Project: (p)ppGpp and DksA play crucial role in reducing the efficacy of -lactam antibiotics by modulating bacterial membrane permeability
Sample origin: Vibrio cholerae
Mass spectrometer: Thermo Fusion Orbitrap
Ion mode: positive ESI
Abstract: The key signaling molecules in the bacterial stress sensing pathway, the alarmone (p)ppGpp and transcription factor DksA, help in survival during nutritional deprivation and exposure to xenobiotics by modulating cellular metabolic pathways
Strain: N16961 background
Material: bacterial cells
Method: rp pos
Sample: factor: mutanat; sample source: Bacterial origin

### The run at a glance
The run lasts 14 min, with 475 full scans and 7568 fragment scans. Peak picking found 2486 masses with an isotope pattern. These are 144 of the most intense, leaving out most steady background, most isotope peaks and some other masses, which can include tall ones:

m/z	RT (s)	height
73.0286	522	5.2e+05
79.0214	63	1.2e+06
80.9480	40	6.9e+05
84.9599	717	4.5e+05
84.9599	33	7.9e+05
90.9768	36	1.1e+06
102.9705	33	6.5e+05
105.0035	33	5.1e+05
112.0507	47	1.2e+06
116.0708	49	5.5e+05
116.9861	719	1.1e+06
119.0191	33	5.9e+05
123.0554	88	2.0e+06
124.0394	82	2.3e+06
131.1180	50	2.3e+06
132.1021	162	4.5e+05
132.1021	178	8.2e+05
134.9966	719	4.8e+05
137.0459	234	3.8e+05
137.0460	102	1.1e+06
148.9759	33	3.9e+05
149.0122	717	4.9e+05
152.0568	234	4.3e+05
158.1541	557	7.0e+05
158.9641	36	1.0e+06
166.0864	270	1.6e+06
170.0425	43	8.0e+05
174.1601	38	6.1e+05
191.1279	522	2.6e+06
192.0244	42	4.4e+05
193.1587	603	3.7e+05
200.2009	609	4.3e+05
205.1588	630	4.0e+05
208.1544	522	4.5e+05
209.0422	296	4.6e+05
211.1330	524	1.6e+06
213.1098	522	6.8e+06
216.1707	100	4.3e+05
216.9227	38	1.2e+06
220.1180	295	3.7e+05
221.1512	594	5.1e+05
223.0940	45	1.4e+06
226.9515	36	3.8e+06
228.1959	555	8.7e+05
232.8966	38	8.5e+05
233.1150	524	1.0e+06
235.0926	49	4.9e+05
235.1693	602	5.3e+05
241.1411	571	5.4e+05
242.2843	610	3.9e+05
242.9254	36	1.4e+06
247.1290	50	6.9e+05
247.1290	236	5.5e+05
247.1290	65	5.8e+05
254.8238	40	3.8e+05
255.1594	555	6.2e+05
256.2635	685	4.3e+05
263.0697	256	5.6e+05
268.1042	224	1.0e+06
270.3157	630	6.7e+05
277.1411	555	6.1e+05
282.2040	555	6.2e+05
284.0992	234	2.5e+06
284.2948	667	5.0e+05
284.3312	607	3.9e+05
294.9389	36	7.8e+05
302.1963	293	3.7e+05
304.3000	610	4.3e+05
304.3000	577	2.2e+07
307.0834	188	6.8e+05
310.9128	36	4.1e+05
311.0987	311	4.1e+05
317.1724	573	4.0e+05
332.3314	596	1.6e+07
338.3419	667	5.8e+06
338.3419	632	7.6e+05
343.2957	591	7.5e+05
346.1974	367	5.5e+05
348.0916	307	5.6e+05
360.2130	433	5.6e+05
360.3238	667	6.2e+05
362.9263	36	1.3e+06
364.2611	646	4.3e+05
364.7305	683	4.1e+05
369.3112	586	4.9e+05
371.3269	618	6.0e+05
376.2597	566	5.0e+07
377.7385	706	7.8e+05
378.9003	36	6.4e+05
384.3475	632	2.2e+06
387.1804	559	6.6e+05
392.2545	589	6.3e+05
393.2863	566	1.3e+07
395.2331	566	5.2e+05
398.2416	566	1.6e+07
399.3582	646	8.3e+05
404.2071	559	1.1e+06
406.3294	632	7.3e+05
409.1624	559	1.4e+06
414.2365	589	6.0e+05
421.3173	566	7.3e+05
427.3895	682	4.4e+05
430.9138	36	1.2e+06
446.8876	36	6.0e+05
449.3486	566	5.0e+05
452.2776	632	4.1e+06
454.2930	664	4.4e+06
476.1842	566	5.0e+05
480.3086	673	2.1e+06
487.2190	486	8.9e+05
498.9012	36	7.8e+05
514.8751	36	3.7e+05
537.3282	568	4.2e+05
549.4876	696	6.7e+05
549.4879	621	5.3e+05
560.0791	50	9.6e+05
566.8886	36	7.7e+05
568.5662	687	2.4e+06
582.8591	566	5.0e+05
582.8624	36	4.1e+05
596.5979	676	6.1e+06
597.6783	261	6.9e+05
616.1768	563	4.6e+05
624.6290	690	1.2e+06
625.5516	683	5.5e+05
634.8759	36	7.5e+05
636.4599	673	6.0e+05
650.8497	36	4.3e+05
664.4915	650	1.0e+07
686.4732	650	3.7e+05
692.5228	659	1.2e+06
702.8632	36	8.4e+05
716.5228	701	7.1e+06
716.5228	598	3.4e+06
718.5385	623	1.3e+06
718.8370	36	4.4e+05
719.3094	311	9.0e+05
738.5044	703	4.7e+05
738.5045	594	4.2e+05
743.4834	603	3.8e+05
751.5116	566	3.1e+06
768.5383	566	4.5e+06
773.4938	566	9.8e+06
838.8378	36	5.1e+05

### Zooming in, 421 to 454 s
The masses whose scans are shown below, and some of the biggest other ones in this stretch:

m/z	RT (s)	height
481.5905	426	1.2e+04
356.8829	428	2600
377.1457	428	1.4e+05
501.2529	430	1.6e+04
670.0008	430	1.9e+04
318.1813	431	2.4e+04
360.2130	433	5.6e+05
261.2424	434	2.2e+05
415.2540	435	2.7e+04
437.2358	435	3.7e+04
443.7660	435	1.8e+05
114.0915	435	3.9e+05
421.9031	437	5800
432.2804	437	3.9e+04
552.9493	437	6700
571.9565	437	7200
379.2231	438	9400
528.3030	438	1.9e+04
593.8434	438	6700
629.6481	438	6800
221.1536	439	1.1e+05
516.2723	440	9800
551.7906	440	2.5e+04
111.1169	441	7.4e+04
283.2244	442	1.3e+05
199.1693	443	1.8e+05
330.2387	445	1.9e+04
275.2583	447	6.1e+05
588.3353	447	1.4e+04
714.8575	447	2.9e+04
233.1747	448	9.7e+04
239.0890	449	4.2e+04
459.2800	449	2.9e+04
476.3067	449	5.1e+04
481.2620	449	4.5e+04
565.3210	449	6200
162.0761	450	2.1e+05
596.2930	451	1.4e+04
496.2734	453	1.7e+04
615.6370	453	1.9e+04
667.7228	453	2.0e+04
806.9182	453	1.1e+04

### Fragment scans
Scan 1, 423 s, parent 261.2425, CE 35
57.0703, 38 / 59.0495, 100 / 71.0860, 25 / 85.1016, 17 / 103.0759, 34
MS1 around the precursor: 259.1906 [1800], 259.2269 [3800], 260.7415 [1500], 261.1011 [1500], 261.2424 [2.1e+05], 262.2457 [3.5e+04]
C15H33O3+; most likely C15H32O3 as [M+H]+. No structure assigned. (p = 0.97).
Peak formulas, by exact mass: 103.0759: C5H11O2+; 85.1016: C6H13+; 71.0860: C5H11+; 59.0495: C3H7O+; 57.0703: C4H9+
Ranked candidates for C15H32O3 [M+H]+: 1-[2-(2-methoxyethoxy)ethoxy]decane, CCCCCCCCCCOCCOCCOC (0.45); something else (0.55)

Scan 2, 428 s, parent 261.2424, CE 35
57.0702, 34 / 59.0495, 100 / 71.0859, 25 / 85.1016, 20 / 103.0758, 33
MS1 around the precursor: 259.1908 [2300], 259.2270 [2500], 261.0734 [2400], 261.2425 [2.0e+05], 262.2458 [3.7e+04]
C15H33O3+; most likely C15H32O3 as [M+H]+. No structure assigned. (p = 0.97).
Peak formulas, by exact mass: 103.0758: C5H11O2+; 85.1016: C6H13+; 71.0859: C5H11+; 59.0495: C3H7O+; 57.0702: C4H9+
Ranked candidates for C15H32O3 [M+H]+: 1-[2-(2-methoxyethoxy)ethoxy]decane, CCCCCCCCCCOCCOCCOC (0.45); something else (0.55)

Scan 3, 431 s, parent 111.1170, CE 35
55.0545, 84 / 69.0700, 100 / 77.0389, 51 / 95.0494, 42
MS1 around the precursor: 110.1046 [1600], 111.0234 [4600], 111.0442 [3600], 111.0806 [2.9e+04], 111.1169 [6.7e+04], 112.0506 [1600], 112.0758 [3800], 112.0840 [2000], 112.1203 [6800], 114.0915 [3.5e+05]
The ion is C8H15+. (p = 1.00).
Peak formulas, by exact mass: 69.0700: C5H9+; 55.0545: C4H7+

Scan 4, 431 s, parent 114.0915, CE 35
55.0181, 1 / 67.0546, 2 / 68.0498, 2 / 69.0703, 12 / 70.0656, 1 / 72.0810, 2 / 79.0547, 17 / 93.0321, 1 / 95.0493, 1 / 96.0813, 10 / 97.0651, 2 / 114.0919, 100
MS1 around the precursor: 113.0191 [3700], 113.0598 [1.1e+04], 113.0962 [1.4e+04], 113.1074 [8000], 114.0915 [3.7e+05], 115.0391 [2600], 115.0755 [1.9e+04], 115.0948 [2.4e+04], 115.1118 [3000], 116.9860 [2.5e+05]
The ion is C6H12NO+. (p = 1.00).
Peak formulas, by exact mass: 114.0919: precursor; 97.0651: C6H9O+; 96.0813: C6H10N+; 79.0547: C6H7+; 72.0810: C4H10N+; 70.0656: C4H8N+; 69.0703: C5H9+; 68.0498: C4H6N+; 67.0546: C5H7+; 55.0181: C3H3O+

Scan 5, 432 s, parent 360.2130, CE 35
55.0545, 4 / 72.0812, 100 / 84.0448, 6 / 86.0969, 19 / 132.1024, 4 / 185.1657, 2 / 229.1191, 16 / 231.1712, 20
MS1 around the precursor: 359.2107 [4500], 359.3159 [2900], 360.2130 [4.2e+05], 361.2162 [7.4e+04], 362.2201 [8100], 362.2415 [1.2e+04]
C16H30N3O6+; most likely C16H29N3O6 as [M+H]+. No structure assigned. (p = 1.00).
Peak formulas, by exact mass: 231.1712: C11H23N2O3+; 229.1191: C10H17N2O4+; 132.1024: C6H14NO2+; 86.0969: C5H12N+; 84.0448: C4H6NO+; 72.0812: C4H10N+

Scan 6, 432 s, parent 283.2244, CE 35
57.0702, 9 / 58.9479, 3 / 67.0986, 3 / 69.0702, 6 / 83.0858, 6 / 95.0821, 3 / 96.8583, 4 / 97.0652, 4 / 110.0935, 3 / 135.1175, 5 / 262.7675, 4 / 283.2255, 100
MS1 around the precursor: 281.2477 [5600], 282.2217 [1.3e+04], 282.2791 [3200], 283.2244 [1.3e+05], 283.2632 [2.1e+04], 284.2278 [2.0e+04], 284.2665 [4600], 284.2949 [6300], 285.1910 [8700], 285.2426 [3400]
C15H32NaO3+; most likely C15H32O3 as [M+Na]+. No structure assigned. (p = 0.90). Class: Organooxygen compounds. Another ion of the same compound would help confirm this.
Peak formulas, by exact mass: 283.2255: precursor; 135.1175: C10H15+; 97.0652: C6H9O+; 83.0858: C6H11+; 69.0702: C5H9+; 57.0702: C4H9+

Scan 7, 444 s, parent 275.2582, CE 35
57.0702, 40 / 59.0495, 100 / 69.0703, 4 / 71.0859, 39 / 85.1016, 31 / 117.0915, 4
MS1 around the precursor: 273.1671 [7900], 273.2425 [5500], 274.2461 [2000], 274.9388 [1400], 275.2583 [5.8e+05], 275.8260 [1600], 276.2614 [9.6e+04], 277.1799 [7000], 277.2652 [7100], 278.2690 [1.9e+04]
C16H35O3+; most likely C16H34O3 as [M+H]+. No structure assigned. (p = 0.99).
Peak formulas, by exact mass: 117.0915: C6H13O2+; 85.1016: C6H13+; 71.0859: C5H11+; 59.0495: C3H7O+; 57.0702: C4H9+
Ranked candidates for C16H34O3 [M+H]+: 1-(1-decoxypropan-2-yloxy)propan-2-ol, CCCCCCCCCCOCC(C)OCC(C)O (0.11); CC(C)CCCC(C)CCOCC(C)OCC(C)O (in silico) (0.08); something else (0.81)

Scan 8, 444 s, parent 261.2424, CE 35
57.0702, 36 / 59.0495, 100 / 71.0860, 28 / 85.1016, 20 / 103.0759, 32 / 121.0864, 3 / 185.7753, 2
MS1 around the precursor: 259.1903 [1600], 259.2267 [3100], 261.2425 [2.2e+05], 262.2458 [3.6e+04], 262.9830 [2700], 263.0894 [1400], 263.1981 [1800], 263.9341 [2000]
C15H33O3+; most likely C15H32O3 as [M+H]+. No structure assigned. (p = 0.97). Class: Organooxygen compounds.
Peak formulas, by exact mass: 103.0759: C5H11O2+; 85.1016: C6H13+; 71.0860: C5H11+; 59.0495: C3H7O+; 57.0702: C4H9+
Ranked candidates for C15H32O3 [M+H]+: 1-[2-(2-methoxyethoxy)ethoxy]decane, CCCCCCCCCCOCCOCCOC (0.45); something else (0.55)

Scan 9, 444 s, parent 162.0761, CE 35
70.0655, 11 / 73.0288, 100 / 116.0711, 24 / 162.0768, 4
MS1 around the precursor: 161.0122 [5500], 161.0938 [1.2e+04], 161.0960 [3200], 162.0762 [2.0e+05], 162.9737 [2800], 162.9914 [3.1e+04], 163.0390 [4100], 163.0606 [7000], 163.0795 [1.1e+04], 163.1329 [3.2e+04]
The ion is C6H12NO4+. (p = 0.99).
Peak formulas, by exact mass: 162.0768: precursor; 116.0711: C5H10NO2+; 73.0288: C3H5O2+; 70.0655: C4H8N+

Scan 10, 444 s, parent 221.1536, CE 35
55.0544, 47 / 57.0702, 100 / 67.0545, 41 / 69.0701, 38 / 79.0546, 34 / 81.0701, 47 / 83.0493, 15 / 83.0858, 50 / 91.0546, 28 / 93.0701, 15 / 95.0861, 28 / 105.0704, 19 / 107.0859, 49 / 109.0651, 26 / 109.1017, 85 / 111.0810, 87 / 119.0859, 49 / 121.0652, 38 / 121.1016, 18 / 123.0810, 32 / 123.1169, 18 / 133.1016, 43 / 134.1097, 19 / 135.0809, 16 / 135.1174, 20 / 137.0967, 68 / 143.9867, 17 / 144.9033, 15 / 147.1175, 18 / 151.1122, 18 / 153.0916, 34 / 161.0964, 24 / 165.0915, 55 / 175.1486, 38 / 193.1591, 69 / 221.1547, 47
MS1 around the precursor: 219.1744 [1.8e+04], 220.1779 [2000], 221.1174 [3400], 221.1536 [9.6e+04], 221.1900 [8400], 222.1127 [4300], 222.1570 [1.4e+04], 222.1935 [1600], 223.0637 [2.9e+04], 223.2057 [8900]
The ion is C14H21O2+. (p = 1.00).
Peak formulas, by exact mass: 221.1547: precursor; 193.1591: C13H21O+; 175.1486: C13H19+; 165.0915: C10H13O2+; 161.0964: C11H13O+; 153.0916: C9H13O2+; 151.1122: C10H15O+; 147.1175: C11H15+; 137.0967: C9H13O+; 135.1174: C10H15+; 135.0809: C9H11O+; 134.1097: C10H14+•; 133.1016: C10H13+; 123.1169: C9H15+; 123.0810: C8H11O+; 121.1016: C9H13+; 121.0652: C8H9O+; 119.0859: C9H11+; 111.0810: C7H11O+; 109.1017: C8H13+; 109.0651: C7H9O+; 107.0859: C8H11+; 105.0704: C8H9+; 95.0861: C7H11+; 93.0701: C7H9+; 91.0546: C7H7+; 83.0858: C6H11+; 83.0493: C5H7O+; 81.0701: C6H9+; 79.0546: C6H7+; 69.0701: C5H9+; 67.0545: C5H7+; 57.0702: C4H9+; 55.0544: C4H7+

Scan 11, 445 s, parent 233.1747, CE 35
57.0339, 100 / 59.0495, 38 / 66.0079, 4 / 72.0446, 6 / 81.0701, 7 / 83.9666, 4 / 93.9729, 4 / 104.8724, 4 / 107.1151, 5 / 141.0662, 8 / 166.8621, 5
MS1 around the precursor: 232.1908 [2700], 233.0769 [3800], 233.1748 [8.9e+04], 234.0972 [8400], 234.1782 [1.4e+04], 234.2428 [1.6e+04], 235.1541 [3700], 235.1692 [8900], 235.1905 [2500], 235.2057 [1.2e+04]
The ion is C12H25O4+. (p = 0.98).
Peak formulas, by exact mass: 81.0701: C6H9+; 59.0495: C3H7O+; 57.0339: C3H5O+
Ranked candidates: C=CCOCC(C)OCC(C)OCC(C)O as [M+H]+ (0.05); Tetrapropylene glycol, CC(O)COC(C)COC(C)COC(C)CO as [M+H-H2O]+ (0.05); something else (0.90)

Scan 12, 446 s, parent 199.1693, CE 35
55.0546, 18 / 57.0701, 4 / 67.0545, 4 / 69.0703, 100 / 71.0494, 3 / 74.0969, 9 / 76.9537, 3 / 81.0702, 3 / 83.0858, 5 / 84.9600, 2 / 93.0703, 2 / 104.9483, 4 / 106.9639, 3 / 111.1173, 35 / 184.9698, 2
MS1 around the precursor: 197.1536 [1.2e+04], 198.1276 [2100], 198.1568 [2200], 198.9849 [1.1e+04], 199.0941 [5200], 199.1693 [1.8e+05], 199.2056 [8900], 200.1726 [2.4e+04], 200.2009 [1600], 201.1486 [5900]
The ion is C12H23O2+. (p = 1.00).
Peak formulas, by exact mass: 111.1173: C8H15+; 83.0858: C6H11+; 69.0703: C5H9+; 57.0701: C4H9+; 55.0546: C4H7+

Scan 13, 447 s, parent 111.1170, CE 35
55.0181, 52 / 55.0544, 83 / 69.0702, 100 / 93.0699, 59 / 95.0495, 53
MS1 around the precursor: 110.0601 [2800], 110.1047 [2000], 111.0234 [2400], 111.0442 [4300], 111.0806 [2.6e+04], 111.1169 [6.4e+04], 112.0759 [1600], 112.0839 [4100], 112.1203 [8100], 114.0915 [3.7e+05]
The ion is C8H15+. (p = 1.00).
Peak formulas, by exact mass: 69.0702: C5H9+; 55.0544: C4H7+

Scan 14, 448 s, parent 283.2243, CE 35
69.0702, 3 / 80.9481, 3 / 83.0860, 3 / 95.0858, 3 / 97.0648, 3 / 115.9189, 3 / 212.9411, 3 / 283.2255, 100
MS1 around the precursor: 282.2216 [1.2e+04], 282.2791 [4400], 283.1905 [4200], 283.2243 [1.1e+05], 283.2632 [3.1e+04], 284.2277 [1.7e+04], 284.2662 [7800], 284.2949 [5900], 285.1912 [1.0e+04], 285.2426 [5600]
C15H32NaO3+; most likely C15H32O3 as [M+Na]+. No structure assigned. (p = 0.90). Class: Organooxygen compounds. Another ion of the same compound would help confirm this.
Peak formulas, by exact mass: 283.2255: precursor; 97.0648: C6H9O+; 95.0858: C7H11+; 83.0860: C6H11+; 69.0702: C5H9+

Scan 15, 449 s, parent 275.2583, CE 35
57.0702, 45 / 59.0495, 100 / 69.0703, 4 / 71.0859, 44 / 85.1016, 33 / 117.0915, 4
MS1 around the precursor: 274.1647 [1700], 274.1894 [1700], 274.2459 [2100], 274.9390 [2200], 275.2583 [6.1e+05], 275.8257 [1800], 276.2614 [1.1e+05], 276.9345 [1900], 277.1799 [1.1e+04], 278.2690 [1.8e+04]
C16H35O3+; most likely C16H34O3 as [M+H]+. No structure assigned. (p = 0.99).
Peak formulas, by exact mass: 117.0915: C6H13O2+; 85.1016: C6H13+; 71.0859: C5H11+; 59.0495: C3H7O+; 57.0702: C4H9+
Ranked candidates for C16H34O3 [M+H]+: 1-(1-decoxypropan-2-yloxy)propan-2-ol, CCCCCCCCCCOCC(C)OCC(C)O (0.11); CC(C)CCCC(C)CCOCC(C)OCC(C)O (in silico) (0.08); something else (0.81)

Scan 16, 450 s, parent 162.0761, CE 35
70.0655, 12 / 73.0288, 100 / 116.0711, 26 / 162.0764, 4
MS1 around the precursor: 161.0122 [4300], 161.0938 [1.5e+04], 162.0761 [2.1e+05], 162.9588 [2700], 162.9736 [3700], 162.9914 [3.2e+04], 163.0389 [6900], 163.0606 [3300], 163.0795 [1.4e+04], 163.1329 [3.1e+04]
The ion is C6H12NO4+. (p = 0.99).
Peak formulas, by exact mass: 162.0764: precursor; 116.0711: C5H10NO2+; 73.0288: C3H5O2+; 70.0655: C4H8N+

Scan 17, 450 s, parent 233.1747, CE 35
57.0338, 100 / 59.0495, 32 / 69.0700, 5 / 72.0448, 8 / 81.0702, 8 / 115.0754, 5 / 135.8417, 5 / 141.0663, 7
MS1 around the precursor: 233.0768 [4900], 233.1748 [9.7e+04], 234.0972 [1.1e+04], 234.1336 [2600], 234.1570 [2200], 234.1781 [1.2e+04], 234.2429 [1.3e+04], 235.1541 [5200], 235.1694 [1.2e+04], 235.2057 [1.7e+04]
The ion is C12H25O4+. (p = 0.98).
Peak formulas, by exact mass: 115.0754: C6H11O2+; 81.0702: C6H9+; 69.0700: C5H9+; 59.0495: C3H7O+; 57.0338: C3H5O+
Ranked candidates: C=CCOCC(C)OCC(C)OCC(C)O as [M+H]+ (0.05); Tetrapropylene glycol, CC(O)COC(C)COC(C)COC(C)CO as [M+H-H2O]+ (0.05); something else (0.90)

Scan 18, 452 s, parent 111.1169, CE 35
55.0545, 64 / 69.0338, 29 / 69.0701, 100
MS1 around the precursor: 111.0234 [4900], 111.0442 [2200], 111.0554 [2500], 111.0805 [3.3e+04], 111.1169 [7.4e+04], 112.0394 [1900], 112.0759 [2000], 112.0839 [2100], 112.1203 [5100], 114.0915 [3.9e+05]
The ion is C8H15+. (p = 1.00).
Peak formulas, by exact mass: 69.0701: C5H9+; 55.0545: C4H7+

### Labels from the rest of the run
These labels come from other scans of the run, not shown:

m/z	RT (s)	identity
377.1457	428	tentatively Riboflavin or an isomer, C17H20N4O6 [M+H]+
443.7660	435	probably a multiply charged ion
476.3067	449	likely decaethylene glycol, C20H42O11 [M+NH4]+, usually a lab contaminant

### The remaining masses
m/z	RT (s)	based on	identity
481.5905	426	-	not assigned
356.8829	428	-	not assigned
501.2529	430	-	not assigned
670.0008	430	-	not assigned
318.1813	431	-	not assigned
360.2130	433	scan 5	probably C16H29N3O6 [M+H]+
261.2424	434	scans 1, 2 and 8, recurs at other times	probably C15H32O3 [M+H]+ (perhaps background, or a peak's tail)
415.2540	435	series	likely an ethoxylated polymer, in a series with steps of C2H4O
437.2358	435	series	likely an ethoxylated polymer, in a series with steps of C2H4O
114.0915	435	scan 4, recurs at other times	C6H12NO+ (perhaps background, or a peak's tail)
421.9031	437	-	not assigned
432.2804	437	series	likely an ethoxylated polymer, in a series with steps of C2H4O
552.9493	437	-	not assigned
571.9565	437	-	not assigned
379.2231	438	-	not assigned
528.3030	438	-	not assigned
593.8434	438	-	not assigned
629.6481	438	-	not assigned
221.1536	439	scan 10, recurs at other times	C14H21O2+ (perhaps background, or a peak's tail)
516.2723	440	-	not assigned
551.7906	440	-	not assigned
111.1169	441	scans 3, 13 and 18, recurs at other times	C8H15+ (perhaps background, or a peak's tail)
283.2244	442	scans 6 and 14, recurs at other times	probably C15H32O3 [M+Na]+ (perhaps background, or a peak's tail)
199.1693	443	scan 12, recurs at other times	C12H23O2+ (perhaps background, or a peak's tail)
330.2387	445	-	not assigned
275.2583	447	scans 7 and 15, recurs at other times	probably C16H34O3 [M+H]+ (perhaps background, or a peak's tail)
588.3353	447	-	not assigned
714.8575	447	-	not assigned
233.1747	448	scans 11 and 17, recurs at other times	C12H25O4+ (perhaps background, or a peak's tail)
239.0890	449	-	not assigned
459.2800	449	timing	probably [M+H]+ of the molecule that gives 476.3067 (likely decaethylene glycol), usually a lab contaminant
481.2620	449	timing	probably [M+Na]+ of the molecule that gives 476.3067 (likely decaethylene glycol), usually a lab contaminant
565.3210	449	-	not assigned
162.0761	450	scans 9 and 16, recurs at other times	C6H12NO4+ (perhaps background, or a peak's tail)
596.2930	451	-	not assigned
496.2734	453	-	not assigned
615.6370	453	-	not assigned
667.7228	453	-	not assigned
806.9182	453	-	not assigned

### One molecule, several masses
- At 449 s, 3 masses probably come from one molecule, likely decaethylene glycol (C20H42O11), usually a lab contaminant: 476.3067 [M+NH4]+, 459.2800 [M+H]+ and 481.2620 [M+Na]+.